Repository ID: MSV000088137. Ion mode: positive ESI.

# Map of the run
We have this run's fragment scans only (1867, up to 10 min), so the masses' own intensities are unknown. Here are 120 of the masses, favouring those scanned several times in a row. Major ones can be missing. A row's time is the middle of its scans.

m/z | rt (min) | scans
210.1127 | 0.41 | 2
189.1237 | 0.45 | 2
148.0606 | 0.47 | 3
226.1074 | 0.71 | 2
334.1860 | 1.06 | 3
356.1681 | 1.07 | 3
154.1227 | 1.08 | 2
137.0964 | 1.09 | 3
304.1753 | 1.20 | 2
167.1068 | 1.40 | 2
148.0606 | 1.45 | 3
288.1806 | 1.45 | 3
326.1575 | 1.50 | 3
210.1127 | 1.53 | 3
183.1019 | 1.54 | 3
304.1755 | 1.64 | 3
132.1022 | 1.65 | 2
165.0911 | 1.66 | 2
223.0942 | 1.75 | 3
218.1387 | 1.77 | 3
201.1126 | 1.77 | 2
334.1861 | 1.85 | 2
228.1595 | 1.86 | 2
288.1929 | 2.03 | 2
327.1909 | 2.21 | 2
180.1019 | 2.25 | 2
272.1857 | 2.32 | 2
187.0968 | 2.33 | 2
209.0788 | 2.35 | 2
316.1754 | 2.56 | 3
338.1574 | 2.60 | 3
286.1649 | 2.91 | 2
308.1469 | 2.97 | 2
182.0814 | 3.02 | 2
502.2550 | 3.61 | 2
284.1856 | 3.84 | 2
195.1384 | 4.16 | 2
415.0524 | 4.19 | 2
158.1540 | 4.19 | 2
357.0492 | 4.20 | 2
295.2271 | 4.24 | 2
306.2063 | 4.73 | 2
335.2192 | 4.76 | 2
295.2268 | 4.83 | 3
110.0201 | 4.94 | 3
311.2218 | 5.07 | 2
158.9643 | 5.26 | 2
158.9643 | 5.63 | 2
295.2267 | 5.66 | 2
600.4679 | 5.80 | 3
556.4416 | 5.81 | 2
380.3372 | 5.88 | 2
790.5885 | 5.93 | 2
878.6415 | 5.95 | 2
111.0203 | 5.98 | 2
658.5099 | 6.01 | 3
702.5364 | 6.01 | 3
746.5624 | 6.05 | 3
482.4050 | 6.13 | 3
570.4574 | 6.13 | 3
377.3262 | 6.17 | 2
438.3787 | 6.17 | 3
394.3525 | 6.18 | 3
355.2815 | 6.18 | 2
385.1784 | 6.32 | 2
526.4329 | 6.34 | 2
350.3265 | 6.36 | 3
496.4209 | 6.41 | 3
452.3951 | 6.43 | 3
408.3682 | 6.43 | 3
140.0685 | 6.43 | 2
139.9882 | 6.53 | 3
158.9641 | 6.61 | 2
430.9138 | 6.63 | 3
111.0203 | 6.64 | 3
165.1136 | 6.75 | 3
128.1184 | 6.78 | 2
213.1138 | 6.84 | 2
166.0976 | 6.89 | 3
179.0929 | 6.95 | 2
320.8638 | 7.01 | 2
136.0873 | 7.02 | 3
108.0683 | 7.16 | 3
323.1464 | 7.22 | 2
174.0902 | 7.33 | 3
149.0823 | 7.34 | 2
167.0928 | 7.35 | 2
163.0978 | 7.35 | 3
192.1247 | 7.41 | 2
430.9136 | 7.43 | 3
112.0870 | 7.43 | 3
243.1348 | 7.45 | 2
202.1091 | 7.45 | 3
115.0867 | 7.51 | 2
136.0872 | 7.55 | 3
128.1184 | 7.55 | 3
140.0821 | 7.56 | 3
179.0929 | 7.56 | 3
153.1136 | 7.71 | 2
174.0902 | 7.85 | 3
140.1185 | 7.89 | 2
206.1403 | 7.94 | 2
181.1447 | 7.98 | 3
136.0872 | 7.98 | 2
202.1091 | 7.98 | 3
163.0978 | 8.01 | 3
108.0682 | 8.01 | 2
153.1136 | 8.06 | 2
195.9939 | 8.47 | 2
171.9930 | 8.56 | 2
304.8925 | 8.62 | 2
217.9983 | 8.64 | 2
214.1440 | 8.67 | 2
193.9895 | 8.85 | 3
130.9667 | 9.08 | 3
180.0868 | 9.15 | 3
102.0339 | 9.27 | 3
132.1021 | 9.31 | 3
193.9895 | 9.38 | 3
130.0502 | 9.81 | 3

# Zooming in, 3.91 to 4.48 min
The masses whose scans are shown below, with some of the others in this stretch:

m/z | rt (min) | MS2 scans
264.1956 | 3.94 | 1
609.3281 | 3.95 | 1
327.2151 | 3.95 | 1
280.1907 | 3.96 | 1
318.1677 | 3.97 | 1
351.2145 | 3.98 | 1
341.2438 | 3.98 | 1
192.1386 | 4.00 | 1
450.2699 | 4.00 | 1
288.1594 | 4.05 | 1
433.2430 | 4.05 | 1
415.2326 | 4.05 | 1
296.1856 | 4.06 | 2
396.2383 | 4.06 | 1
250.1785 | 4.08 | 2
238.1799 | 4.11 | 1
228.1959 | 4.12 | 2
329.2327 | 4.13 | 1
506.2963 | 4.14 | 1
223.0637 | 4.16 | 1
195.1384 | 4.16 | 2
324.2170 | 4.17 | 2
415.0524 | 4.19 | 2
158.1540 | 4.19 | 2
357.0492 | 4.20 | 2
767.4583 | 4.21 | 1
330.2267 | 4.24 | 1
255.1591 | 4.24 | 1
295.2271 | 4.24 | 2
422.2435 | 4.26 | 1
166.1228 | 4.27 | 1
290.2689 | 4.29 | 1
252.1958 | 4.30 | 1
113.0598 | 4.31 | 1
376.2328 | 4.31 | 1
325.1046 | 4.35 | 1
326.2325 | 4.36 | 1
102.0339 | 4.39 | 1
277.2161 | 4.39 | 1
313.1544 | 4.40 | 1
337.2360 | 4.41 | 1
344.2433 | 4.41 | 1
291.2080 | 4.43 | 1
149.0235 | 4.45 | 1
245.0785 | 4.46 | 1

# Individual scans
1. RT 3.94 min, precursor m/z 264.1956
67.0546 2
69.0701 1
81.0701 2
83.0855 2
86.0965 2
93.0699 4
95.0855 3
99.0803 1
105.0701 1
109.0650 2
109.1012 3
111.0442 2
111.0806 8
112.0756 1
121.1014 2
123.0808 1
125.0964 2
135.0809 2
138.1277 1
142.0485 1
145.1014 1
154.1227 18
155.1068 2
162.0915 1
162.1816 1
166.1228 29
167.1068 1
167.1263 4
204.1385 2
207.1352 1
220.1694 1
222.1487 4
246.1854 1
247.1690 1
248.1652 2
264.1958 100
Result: The ion is C16H26NO2+.
Assigned peaks:
- 67.0546: C5H7+ (loss of C11H19NO2)
- 69.0701: C5H9+ (loss of C11H17NO2)
- 81.0701: C6H9+ (loss of C10H17NO2)
- 83.0855: C6H11+ (loss of C10H15NO2)
- 86.0965: C5H12N+ (loss of C11H14O2)
- 93.0699: C7H9+ (loss of C9H17NO2)
- 95.0855: C7H11+ (loss of C9H15NO2)
- 105.0701: C8H9+ (loss of C8H17NO2)
- 109.0650: C7H9O+ (loss of C9H17NO)
- 109.1012: C8H13+ (loss of C8H13NO2)
- 111.0442: C6H7O2+ (loss of C10H19N)
- 111.0806: C7H11O+ (loss of C9H15NO)
- 121.1014: C9H13+ (loss of C7H13NO2)
- 123.0808: C8H11O+ (loss of C8H15NO)
- 125.0964: C8H13O+ (loss of C8H13NO)
- 135.0809: C9H11O+ (loss of C7H15NO)
- 145.1014: C11H13+ (loss of C5H13NO2)
- 154.1227: C9H16NO+ (loss of C7H10O)
- 155.1068: C9H15O2+ (loss of C7H11N)
- 162.0915: C10H12NO+ (loss of C6H14O)
- 166.1228: C10H16NO+ (loss of C6H10O)
- 167.1068: C10H15O2+ (loss of C6H11N)
- 204.1385: C13H18NO+ (loss of C3H8O)
- 220.1694: C14H22NO+ (loss of C2H4O)
- 222.1487: C13H20NO2+ (loss of C3H6)
- 246.1854: C16H24NO+ (loss of H2O)
- 247.1690: C16H23O2+ (loss of NH3)
- 248.1652: C15H22NO2+ (loss of CH4)
- 264.1958: C16H26NO2+ (precursor)

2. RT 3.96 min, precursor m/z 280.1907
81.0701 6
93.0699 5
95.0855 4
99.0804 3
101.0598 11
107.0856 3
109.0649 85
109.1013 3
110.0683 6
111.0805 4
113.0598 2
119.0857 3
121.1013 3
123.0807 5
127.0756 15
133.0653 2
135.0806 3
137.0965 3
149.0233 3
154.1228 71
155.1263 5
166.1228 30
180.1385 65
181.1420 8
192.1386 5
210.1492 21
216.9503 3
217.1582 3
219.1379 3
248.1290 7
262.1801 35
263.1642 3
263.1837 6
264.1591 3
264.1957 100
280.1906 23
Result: The ion is C16H26NO3+.
Assigned peaks:
- 81.0701: C6H9+ (loss of C10H17NO3)
- 93.0699: C7H9+ (loss of C9H17NO3)
- 95.0855: C7H11+ (loss of C9H15NO3)
- 101.0598: C5H9O2+ (loss of C11H17NO)
- 109.0649: C7H9O+ (loss of C9H17NO2)
- 123.0807: C8H11O+ (loss of C8H15NO2)
- 127.0756: C7H11O2+ (loss of C9H15NO)
- 154.1228: C9H16NO+ (loss of C7H10O2)
- 166.1228: C10H16NO+ (loss of C6H10O2)
- 180.1385: C11H18NO+ (loss of C5H8O2)
- 192.1386: C12H18NO+ (loss of C4H8O2)
- 210.1492: C12H20NO2+ (loss of C4H6O)
- 262.1801: C16H24NO2+ (loss of H2O)
- 280.1906: C16H26NO3+ (precursor)

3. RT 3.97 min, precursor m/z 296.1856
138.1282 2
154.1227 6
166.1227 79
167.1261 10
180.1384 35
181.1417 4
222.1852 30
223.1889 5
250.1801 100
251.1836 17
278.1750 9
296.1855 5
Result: The ion is C16H26NO4+.
Assigned peaks:
- 154.1227: C9H16NO+ (loss of C7H10O3)
- 166.1227: C10H16NO+ (loss of C6H10O3)
- 180.1384: C11H18NO+ (loss of C5H8O3)
- 222.1852: C14H24NO+ (loss of C2H2O3)
- 250.1801: C15H24NO2+ (loss of CH2O2)
- 278.1750: C16H24NO3+ (loss of H2O)
- 296.1855: C16H26NO4+ (precursor)

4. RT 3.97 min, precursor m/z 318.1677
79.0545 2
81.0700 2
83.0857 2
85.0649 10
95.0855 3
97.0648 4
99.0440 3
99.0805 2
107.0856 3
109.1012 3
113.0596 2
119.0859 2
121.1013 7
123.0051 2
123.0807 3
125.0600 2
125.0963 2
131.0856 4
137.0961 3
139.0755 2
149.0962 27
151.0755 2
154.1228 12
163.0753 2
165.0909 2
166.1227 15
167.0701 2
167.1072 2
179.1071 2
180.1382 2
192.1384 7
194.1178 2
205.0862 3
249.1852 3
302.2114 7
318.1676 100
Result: C16H25NNaO4+; most likely C16H25NO4 as [M+Na]+. No structure assigned. This ion alone may not settle the call.
Assigned peaks:
- 79.0545: C6H7+
- 81.0700: C6H9+
- 83.0857: C6H11+
- 85.0649: C5H9O+
- 95.0855: C7H11+
- 97.0648: C6H9O+
- 99.0440: C5H7O2+
- 99.0805: C6H11O+
- 107.0856: C8H11+
- 109.1012: C8H13+
- 113.0596: C6H9O2+
- 119.0859: C9H11+ (loss of C7H14NNaO4)
- 121.1013: C9H13+ (loss of C7H12NNaO4)
- 123.0051: C4H4NaO3+ (loss of C12H21NO)
- 123.0807: C8H11O+ (loss of C8H14NNaO3)
- 125.0600: C7H9O2+ (loss of C9H16NNaO2)
- 125.0963: C8H13O+ (loss of C8H12NNaO3)
- 131.0856: C10H11+ (loss of C6H14NNaO4)
- 137.0961: C9H13O+ (loss of C7H12NNaO3)
- 139.0755: C8H11O2+ (loss of C8H14NNaO2)
- 149.0962: C10H13O+ (loss of C6H12NNaO3)
- 151.0755: C9H11O2+ (loss of C7H14NNaO2)
- 154.1228: C9H16NO+ (loss of C7H9NaO3)
- 163.0753: C10H11O2+ (loss of C6H14NNaO2)
- 165.0909: C10H13O2+ (loss of C6H12NNaO2)
- 166.1227: C10H16NO+ (loss of C6H9NaO3)
- 167.0701: C9H11O3+ (loss of C7H14NNaO)
- 167.1072: C10H15O2+ (loss of C6H10NNaO2)
- 179.1071: C11H15O2+ (loss of C5H10NNaO2)
- 180.1382: C11H18NO+ (loss of C5H7NaO3)
- 192.1384: C12H18NO+ (loss of C4H7NaO3)
- 194.1178: C11H16NO2+ (loss of C5H9NaO2)
- 205.0862: C12H13O3+
- 249.1852: C16H25O2+ (loss of NNaO2)
- 318.1676: C16H25NNaO4+ (precursor)

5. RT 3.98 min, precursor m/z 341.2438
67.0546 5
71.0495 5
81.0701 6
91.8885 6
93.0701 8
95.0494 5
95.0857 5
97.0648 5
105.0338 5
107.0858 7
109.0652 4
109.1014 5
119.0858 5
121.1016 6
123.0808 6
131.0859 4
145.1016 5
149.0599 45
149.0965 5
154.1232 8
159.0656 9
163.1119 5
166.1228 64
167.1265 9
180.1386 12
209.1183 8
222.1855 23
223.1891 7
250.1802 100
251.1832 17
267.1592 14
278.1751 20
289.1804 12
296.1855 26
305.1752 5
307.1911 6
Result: Tentative composition C18H33N2O4+.
Assigned peaks:
- 67.0546: C5H7+
- 71.0495: C4H7O+
- 81.0701: C6H9+
- 93.0701: C7H9+
- 95.0494: C6H7O+
- 95.0857: C7H11+
- 97.0648: C6H9O+
- 105.0338: C7H5O+
- 107.0858: C8H11+
- 109.0652: C7H9O+
- 109.1014: C8H13+
- 119.0858: C9H11+
- 121.1016: C9H13+
- 123.0808: C8H11O+
- 131.0859: C10H11+
- 145.1016: C11H13+
- 149.0599: C9H9O2+
- 149.0965: C10H13O+ (loss of C8H20N2O3)
- 154.1232: C9H16NO+ (loss of C9H17NO3)
- 159.0656: C7H11O4+ (loss of C11H22N2)
- 163.1119: C11H15O+ (loss of C7H18N2O3)
- 166.1228: C10H16NO+ (loss of C8H17NO3)
- 180.1386: C11H18NO+ (loss of C7H15NO3)
- 209.1183: C12H17O3+ (loss of C6H16N2O)
- 222.1855: C14H24NO+ (loss of C4H9NO3)
- 250.1802: C15H24NO2+ (loss of C3H9NO2)
- 267.1592: C15H23O4+ (loss of C3H10N2)
- 278.1751: C16H24NO3+
- 296.1855: C16H26NO4+ (loss of C2H7N)

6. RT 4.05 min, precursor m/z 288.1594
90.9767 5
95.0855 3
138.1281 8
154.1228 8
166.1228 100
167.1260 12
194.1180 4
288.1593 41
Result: C17H22NO3+; most likely C17H21NO3 as [M+H]+. No structure assigned.
Assigned peaks:
- 138.1281: C9H16N+ (loss of C8H6O3)
- 154.1228: C9H16NO+ (loss of C8H6O2)
- 166.1228: C10H16NO+ (loss of C7H6O2)
- 194.1180: C11H16NO2+ (loss of C6H6O)
- 288.1593: C17H22NO3+ (precursor)

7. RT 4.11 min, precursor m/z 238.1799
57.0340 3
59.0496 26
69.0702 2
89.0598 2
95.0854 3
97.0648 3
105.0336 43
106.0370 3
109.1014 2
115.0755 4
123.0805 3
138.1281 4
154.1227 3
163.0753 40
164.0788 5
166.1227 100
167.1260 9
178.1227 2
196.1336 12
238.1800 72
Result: Tentative composition C14H24NO2+.
Assigned peaks:
- 59.0496: C3H7O+ (loss of C11H17NO)
- 105.0336: C7H5O+
- 115.0755: C6H11O2+ (loss of C8H13N)
- 166.1227: C10H16NO+ (loss of C4H8O)
- 196.1336: C11H18NO2+ (loss of C3H6)
- 238.1800: C14H24NO2+ (precursor)

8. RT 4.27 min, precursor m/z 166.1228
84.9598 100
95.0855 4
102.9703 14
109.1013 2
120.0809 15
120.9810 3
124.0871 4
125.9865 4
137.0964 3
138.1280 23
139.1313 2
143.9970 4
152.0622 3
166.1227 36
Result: Tentative composition C10H16NO+. Some main peaks are unassigned, so the spectrum may be mixed.

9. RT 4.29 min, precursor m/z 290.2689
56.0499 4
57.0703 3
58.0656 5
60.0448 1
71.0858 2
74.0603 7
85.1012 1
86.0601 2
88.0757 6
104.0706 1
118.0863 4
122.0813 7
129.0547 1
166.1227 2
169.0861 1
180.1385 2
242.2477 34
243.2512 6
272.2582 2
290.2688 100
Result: The ion is C16H36NO3+.
Assigned peaks:
- 56.0499: C3H6N+
- 57.0703: C4H9+
- 58.0656: C3H8N+
- 71.0858: C5H11+
- 74.0603: C3H8NO+
- 86.0601: C4H8NO+
- 88.0757: C4H10NO+
- 118.0863: C5H12NO2+ (loss of C11H24O)
- 122.0813: C4H12NO3+ (loss of C12H24)
- 242.2477: C15H32NO+ (loss of CH4O2)
- 272.2582: C16H34NO2+ (loss of H2O)
- 290.2688: C16H36NO3+ (precursor)

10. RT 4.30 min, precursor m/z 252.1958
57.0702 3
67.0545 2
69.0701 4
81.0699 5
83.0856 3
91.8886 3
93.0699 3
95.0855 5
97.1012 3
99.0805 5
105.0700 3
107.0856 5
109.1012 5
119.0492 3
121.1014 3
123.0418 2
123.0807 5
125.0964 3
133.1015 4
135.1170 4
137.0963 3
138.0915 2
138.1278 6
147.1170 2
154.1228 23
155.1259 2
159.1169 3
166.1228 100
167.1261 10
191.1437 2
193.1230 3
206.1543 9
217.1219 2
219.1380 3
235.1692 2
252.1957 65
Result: The ion is C15H26NO2+.
Assigned peaks:
- 81.0699: C6H9+ (loss of C9H17NO2)
- 95.0855: C7H11+ (loss of C8H15NO2)
- 99.0805: C6H11O+ (loss of C9H15NO)
- 107.0856: C8H11+ (loss of C7H15NO2)
- 109.1012: C8H13+ (loss of C7H13NO2)
- 123.0807: C8H11O+ (loss of C7H15NO)
- 154.1228: C9H16NO+ (loss of C6H10O)
- 166.1228: C10H16NO+ (loss of C5H10O)
- 206.1543: C13H20NO+ (loss of C2H6O)
- 252.1957: C15H26NO2+ (precursor)

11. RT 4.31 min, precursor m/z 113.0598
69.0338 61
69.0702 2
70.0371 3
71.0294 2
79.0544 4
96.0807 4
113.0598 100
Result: The ion is C6H9O2+.
Possible structures for C6H10O3 [M+H-H2O]+ (probability):
- (Hydroxyethyl)methacrylate, C=C(C)C(=O)OCCO 0.38
- something else 0.62
Assigned peaks:
- 69.0338: C4H5O+ (loss of C2H4O)
- 113.0598: C6H9O2+ (precursor)

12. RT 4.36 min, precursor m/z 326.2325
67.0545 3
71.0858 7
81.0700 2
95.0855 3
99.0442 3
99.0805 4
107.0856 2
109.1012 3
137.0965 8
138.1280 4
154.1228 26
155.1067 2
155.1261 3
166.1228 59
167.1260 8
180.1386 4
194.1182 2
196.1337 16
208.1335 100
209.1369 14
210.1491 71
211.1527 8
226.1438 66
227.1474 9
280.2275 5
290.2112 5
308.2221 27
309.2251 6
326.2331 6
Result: C18H32NO4+; most likely C18H31NO4 as [M+H]+. No structure assigned.
Assigned peaks:
- 71.0858: C5H11+
- 137.0965: C9H13O+ (loss of C9H19NO3)
- 154.1228: C9H16NO+ (loss of C9H16O3)
- 166.1228: C10H16NO+ (loss of C8H16O3)
- 196.1337: C11H18NO2+ (loss of C7H14O2)
- 208.1335: C12H18NO2+ (loss of C6H14O2)
- 210.1491: C12H20NO2+ (loss of C6H12O2)
- 226.1438: C12H20NO3+ (loss of C6H12O)
- 280.2275: C17H30NO2+ (loss of CH2O2)
- 290.2112: C18H28NO2+ (loss of 2 H2O)
- 308.2221: C18H30NO3+ (loss of H2O)
- 326.2331: C18H32NO4+ (precursor)

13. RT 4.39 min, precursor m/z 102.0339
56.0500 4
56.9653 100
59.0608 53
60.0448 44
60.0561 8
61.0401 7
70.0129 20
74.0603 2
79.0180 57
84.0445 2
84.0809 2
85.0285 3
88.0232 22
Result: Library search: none. No confident formula.

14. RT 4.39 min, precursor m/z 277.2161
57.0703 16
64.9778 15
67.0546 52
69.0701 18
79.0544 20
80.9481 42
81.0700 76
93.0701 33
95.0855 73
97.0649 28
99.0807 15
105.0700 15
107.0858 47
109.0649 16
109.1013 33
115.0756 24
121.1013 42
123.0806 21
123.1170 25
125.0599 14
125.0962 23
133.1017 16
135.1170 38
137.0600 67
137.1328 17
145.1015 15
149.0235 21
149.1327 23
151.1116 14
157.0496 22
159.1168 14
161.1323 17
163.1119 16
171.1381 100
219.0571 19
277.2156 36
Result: The ion is C18H29O2+.
Assigned peaks:
- 57.0703: C4H9+
- 67.0546: C5H7+
- 69.0701: C5H9+
- 79.0544: C6H7+ (loss of C12H22O2)
- 81.0700: C6H9+ (loss of C12H20O2)
- 93.0701: C7H9+ (loss of C11H20O2)
- 95.0855: C7H11+ (loss of C11H18O2)
- 97.0649: C6H9O+ (loss of C12H20O)
- 99.0807: C6H11O+ (loss of C12H18O)
- 105.0700: C8H9+ (loss of C10H20O2)
- 107.0858: C8H11+ (loss of C10H18O2)
- 109.0649: C7H9O+ (loss of C11H20O)
- 109.1013: C8H13+ (loss of C10H16O2)
- 115.0756: C6H11O2+ (loss of C12H18)
- 121.1013: C9H13+ (loss of C9H16O2)
- 123.0806: C8H11O+ (loss of C10H18O)
- 123.1170: C9H15+ (loss of C9H14O2)
- 125.0599: C7H9O2+ (loss of C11H20)
- 125.0962: C8H13O+ (loss of C10H16O)
- 133.1017: C10H13+ (loss of C8H16O2)
- 135.1170: C10H15+ (loss of C8H14O2)
- 137.0600: C8H9O2+ (loss of C10H20)
- 137.1328: C10H17+ (loss of C8H12O2)
- 145.1015: C11H13+ (loss of C7H16O2)
- 149.1327: C11H17+ (loss of C7H12O2)
- 151.1116: C10H15O+ (loss of C8H14O)
- 159.1168: C12H15+ (loss of C6H14O2)
- 161.1323: C12H17+ (loss of C6H12O2)
- 163.1119: C11H15O+ (loss of C7H14O)
- 171.1381: C10H19O2+ (loss of C8H10)
- 277.2156: C18H29O2+ (precursor)

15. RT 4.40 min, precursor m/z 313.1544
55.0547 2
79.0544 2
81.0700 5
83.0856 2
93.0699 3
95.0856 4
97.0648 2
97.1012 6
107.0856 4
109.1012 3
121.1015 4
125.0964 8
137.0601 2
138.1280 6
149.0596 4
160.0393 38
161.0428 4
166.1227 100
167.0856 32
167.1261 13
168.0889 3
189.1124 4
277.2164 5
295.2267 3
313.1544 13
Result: C18H21N2O3+; most likely C18H20N2O3 as [M+H]+. No structure assigned.
Assigned peaks:
- 81.0700: C6H9+
- 97.1012: C7H13+
- 121.1015: C9H13+ (loss of C9H8N2O3)
- 125.0964: C8H13O+ (loss of C10H8N2O2)
- 138.1280: C9H16N+ (loss of C9H5NO3)
- 160.0393: C9H6NO2+ (loss of C9H15NO)
- 166.1227: C10H16NO+ (loss of C8H5NO2)
- 167.0856: C13H11+ (loss of C5H10N2O3)
- 313.1544: C18H21N2O3+ (precursor)

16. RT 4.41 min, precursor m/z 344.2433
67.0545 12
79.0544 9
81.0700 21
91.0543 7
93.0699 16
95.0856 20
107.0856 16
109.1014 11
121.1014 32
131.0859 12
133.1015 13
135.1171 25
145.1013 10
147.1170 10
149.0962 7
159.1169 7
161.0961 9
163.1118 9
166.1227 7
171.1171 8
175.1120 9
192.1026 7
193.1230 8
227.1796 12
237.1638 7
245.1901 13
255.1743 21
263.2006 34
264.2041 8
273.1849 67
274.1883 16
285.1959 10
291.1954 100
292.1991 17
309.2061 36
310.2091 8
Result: C18H34NO5+; most likely C18H30O5 as [M+NH4]+. No structure assigned.
Assigned peaks:
- 67.0545: C5H7+
- 79.0544: C6H7+
- 81.0700: C6H9+
- 91.0543: C7H7+
- 93.0699: C7H9+
- 95.0856: C7H11+
- 107.0856: C8H11+
- 109.1014: C8H13+
- 121.1014: C9H13+
- 131.0859: C10H11+
- 133.1015: C10H13+
- 135.1171: C10H15+
- 145.1013: C11H13+
- 147.1170: C11H15+
- 149.0962: C10H13O+
- 159.1169: C12H15+
- 161.0961: C11H13O+
- 163.1118: C11H15O+
- 166.1227: C10H16NO+ (loss of C8H18O4)
- 171.1171: C13H15+
- 175.1120: C12H15O+
- 227.1796: C17H23+
- 245.1901: C17H25O+
- 255.1743: C18H23O+
- 263.2006: C17H27O2+
- 273.1849: C18H25O2+
- 291.1954: C18H27O3+ (loss of 2 H2O + NH3)
- 309.2061: C18H29O4+ (loss of H2O + NH3)

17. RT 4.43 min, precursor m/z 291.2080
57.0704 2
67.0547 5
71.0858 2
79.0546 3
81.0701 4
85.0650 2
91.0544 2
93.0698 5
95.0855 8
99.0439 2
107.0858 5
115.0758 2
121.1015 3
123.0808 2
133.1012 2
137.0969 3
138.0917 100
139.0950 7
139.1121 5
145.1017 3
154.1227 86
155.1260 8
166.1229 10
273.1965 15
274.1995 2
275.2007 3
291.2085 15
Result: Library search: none. No confident formula. Neutral losses: H2O to 273.1965. Low-mass fragments fit 166.1229 C10H16NO+, 154.1227 C9H16NO+, 139.1121 C9H15O+, 138.0917 C8H12NO+, 95.0855 C7H11+, 93.0698 C7H9+.

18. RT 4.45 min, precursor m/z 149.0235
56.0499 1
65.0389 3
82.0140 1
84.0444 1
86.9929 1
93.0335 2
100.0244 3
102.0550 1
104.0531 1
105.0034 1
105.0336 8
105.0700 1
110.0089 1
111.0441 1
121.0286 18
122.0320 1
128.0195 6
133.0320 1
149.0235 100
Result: The ion is C8H5O3+.
Assigned peaks:
- 65.0389: C5H5+ (loss of C3O3)
- 93.0335: C6H5O+ (loss of C2O2)
- 105.0336: C7H5O+ (loss of CO2)
- 121.0286: C7H5O2+ (loss of CO)
- 149.0235: C8H5O3+ (precursor)

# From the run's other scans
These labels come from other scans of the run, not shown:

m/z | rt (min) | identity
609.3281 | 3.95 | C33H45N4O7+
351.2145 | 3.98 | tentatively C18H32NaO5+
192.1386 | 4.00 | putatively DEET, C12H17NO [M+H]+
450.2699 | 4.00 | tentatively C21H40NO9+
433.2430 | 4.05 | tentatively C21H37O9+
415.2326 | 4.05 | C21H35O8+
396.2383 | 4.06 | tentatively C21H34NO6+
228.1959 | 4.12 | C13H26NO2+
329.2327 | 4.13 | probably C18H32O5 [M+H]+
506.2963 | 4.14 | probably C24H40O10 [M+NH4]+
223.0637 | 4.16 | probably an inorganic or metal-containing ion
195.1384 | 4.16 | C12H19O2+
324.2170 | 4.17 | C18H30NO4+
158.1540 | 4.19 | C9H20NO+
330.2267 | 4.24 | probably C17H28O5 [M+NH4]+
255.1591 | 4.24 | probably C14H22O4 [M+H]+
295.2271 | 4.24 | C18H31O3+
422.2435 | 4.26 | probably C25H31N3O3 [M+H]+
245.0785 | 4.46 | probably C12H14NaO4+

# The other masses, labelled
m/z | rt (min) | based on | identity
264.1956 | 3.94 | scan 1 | C16H26NO2+
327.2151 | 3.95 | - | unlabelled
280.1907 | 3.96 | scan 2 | C16H26NO3+
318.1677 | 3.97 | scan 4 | probably C16H25NO4 [M+Na]+
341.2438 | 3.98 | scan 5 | tentatively C18H33N2O4+
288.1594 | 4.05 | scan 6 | probably C17H21NO3 [M+H]+
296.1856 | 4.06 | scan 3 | C16H26NO4+
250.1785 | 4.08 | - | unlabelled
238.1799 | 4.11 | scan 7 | tentatively C14H24NO2+
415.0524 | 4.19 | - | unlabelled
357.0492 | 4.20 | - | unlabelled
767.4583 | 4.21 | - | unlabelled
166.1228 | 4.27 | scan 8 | tentatively C10H16NO+ (the spectrum may be mixed)
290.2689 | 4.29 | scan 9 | C16H36NO3+
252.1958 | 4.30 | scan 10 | C15H26NO2+
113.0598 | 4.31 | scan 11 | C6H9O2+
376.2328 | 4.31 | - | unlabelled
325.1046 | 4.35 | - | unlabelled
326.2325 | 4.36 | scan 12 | probably C18H31NO4 [M+H]+
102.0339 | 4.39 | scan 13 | unlabelled
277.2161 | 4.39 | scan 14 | C18H29O2+
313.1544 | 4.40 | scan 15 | probably C18H20N2O3 [M+H]+
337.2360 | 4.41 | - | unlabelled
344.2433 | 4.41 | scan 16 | probably C18H30O5 [M+NH4]+
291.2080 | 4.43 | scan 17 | unlabelled
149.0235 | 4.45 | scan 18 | C8H5O3+